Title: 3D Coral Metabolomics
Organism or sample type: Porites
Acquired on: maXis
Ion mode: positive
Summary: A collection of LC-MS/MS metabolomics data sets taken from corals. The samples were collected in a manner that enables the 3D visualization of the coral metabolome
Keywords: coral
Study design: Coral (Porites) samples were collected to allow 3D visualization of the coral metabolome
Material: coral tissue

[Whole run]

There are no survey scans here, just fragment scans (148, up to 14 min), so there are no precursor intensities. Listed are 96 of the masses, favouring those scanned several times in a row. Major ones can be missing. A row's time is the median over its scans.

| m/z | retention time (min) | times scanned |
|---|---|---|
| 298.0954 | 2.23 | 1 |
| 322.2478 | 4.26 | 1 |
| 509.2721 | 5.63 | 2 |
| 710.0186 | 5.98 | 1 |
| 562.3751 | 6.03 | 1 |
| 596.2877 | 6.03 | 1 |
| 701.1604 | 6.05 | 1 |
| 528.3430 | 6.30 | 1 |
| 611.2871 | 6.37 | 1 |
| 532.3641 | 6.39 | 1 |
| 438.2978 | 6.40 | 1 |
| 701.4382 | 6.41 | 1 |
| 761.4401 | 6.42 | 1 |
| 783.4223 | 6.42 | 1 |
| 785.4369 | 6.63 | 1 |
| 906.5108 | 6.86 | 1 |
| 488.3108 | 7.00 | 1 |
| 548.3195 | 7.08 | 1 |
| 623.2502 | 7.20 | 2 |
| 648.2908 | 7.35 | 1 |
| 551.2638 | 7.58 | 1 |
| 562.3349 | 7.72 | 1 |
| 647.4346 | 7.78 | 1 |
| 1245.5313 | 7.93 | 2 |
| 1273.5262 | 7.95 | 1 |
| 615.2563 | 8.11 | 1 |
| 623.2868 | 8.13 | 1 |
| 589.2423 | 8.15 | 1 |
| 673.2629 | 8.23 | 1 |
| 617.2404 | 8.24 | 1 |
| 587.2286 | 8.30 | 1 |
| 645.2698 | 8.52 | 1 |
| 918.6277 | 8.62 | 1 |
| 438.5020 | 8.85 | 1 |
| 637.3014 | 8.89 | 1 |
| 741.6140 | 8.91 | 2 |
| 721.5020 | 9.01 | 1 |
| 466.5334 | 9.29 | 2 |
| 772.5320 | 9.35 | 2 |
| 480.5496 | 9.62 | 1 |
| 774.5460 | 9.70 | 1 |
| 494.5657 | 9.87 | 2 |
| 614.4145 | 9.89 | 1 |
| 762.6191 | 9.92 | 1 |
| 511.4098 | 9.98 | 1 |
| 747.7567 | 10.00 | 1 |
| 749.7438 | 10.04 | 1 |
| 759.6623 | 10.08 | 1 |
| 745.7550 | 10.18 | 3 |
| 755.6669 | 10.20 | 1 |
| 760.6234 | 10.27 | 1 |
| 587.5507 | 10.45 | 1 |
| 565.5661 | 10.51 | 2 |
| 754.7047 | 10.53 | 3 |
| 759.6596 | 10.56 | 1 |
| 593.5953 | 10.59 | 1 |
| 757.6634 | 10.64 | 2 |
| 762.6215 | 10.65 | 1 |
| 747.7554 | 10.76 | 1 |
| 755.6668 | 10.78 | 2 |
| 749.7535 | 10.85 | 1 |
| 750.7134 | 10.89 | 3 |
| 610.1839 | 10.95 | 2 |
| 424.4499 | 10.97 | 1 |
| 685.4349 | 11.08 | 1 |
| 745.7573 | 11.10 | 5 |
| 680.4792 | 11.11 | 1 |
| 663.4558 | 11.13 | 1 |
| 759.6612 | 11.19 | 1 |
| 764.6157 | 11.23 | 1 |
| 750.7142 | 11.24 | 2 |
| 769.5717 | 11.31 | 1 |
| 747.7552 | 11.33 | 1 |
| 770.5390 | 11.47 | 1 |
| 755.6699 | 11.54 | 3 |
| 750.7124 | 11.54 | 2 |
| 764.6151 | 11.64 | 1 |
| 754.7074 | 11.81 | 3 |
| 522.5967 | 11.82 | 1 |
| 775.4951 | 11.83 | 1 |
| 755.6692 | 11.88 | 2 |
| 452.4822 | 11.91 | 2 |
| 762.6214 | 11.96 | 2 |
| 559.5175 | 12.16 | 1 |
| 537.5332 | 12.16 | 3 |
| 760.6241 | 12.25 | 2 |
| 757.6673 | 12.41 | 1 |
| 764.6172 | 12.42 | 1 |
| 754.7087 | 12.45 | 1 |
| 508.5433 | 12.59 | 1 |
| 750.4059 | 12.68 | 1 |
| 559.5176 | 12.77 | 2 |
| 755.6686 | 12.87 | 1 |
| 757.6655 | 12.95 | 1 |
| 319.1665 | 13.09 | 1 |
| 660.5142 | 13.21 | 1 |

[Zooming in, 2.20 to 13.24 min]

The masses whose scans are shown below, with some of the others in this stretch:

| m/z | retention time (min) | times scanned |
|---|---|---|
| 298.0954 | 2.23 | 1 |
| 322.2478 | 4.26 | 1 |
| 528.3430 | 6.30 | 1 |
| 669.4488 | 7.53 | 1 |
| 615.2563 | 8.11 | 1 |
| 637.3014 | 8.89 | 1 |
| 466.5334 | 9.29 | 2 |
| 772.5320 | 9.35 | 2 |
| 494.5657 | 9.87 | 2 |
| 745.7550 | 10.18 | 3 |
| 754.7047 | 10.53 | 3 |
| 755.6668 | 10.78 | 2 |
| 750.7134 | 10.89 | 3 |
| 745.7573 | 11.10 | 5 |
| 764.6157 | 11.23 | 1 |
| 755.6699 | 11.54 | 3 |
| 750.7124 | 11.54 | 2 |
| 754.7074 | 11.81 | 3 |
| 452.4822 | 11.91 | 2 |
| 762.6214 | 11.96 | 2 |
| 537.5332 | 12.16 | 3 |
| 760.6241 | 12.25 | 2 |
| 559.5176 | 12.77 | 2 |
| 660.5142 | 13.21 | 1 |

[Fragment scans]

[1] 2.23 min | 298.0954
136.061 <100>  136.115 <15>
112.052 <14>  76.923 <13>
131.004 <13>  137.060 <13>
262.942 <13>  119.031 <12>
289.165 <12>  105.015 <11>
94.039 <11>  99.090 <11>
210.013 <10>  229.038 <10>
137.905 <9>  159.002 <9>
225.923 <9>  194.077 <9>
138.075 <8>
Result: C11H16N5O3S+; most likely C11H15N5O3S as [M+H]+. No structure assigned. (p = 0.79).
Fragment ions: 229.038 = C7H9N4O3S+ loss of C4H7N | 137.060 = C8H9O2+ loss of C3H7N5OS | 136.061 = C5H6N5+ loss of C6H10O3S

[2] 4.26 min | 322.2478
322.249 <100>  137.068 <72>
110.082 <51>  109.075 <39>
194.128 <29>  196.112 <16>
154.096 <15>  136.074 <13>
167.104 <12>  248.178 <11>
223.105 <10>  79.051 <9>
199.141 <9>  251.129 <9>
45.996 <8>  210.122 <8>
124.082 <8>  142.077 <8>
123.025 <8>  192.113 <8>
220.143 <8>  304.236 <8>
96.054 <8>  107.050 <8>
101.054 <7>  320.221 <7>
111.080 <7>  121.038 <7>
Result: Precursor loses H2O to 304.236. Fragments with one fitting formula: 107.050 C7H7O+. Formula: undetermined. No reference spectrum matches.

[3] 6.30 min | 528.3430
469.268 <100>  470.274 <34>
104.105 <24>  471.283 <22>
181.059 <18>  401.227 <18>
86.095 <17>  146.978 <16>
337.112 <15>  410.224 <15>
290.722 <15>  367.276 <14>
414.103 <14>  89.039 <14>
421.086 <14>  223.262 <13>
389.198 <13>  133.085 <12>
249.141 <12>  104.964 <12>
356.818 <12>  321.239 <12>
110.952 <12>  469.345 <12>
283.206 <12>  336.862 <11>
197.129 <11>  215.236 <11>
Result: Tentative composition C26H52NNaO6P+. (p = 0.68).
Fragment ions: 471.283 = C23H45NaO6P+ loss of C3H7N | 469.345 = C25H51NaO4P+ loss of CHNO2 | 469.268 = C23H43NaO6P+ loss of C3H9N | 321.239 = C18H34NaO3+ | 283.206 = C20H27O+ | 215.236 = C14H31O+ | 89.039 = C7H5+

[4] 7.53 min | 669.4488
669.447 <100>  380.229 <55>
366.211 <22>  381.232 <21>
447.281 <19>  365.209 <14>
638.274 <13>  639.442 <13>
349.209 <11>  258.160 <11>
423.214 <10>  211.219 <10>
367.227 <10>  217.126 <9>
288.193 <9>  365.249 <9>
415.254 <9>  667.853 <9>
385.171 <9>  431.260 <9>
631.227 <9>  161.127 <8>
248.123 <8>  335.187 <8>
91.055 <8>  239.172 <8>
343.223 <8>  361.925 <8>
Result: Precursor loses CH2O to 639.442. Fragments with one fitting formula: 91.055 C7H7+. Formula: undetermined. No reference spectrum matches.

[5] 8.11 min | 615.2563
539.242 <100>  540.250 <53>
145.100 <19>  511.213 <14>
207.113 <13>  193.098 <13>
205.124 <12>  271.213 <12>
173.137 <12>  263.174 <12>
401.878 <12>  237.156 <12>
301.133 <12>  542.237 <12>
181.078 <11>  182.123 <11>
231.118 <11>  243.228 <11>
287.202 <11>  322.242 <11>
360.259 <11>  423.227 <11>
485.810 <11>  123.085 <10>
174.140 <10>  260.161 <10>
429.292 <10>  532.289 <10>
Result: Tentative composition C35H36N4NaO5+. This ion alone may not settle the call. (p = 0.71).
Fragment ions: 542.237 = C33H33N3NaO3+ loss of C2H3NO2 | 287.202 = C19H27O2+

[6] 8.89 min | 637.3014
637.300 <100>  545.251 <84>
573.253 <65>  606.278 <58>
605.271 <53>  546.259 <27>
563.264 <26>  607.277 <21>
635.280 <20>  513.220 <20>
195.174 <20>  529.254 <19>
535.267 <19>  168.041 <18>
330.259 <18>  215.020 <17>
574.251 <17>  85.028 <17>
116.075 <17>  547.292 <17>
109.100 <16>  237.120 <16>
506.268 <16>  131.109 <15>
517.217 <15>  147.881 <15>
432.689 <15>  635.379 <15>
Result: Tentative composition C37H41N4O6+. (p = 0.70). Class: Tetrapyrroles and derivatives.
Fragment ions: 637.300 = C37H41N4O6+ precursor | 605.271 = C36H37N4O5+ loss of CH4O | 573.253 = C35H33N4O4+ | 563.264 = C34H35N4O4+ loss of C3H6O2 | 546.259 = C31H36N3O6+ loss of C6H5N | 529.254 = C33H37O6+ loss of C4H4N4 | 513.220 = C34H29N2O3+ | 237.120 = C7H17N4O5+ | 195.174 = C13H23O+ | 168.041 = C6H6N3O3+ | 109.100 = C8H13+ | 85.028 = C4H5O2+

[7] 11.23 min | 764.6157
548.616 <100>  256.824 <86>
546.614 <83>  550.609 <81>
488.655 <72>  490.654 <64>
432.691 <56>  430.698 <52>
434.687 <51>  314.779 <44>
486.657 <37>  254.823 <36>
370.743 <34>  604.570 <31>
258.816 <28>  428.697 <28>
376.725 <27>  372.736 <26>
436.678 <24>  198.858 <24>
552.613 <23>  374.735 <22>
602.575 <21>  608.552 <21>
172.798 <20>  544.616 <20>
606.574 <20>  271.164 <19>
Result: Tentative composition C42H87NO8P+. Much of the strong signal is not assigned to this ion.

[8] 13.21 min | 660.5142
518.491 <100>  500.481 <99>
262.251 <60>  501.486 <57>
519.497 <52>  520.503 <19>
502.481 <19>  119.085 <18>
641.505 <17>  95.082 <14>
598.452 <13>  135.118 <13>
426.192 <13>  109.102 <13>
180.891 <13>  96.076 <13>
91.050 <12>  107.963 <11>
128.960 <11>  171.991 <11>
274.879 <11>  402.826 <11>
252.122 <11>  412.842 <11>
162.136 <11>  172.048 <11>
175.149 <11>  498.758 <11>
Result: Precursor loses C2H8NO4P to 519.497. Fragments with one fitting formula: 135.118 C10H15+, 109.102 C8H13+. Formula: undetermined. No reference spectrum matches.

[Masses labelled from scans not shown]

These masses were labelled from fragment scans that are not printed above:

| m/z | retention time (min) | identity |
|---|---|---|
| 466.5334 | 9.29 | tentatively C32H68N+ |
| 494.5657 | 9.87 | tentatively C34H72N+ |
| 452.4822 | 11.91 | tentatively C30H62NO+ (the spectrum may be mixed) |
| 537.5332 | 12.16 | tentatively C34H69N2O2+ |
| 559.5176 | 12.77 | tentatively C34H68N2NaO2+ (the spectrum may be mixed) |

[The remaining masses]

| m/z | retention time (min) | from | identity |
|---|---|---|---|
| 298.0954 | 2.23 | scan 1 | probably C11H15N5O3S [M+H]+ |
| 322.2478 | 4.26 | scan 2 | unlabelled |
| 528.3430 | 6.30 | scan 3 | tentatively C26H52NNaO6P+ |
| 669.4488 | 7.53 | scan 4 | unlabelled |
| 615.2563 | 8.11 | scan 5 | tentatively C35H36N4NaO5+ |
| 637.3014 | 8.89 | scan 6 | tentatively C37H41N4O6+ |
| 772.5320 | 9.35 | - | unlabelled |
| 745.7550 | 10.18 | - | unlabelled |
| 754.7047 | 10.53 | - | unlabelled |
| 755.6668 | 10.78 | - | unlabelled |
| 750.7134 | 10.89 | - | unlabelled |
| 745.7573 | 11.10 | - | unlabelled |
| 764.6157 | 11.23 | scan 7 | tentatively C42H87NO8P+ (the spectrum may be mixed) |
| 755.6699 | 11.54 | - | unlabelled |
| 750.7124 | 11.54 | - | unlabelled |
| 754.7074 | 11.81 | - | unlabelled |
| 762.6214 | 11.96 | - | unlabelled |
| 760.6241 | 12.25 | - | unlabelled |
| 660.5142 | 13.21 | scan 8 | unlabelled |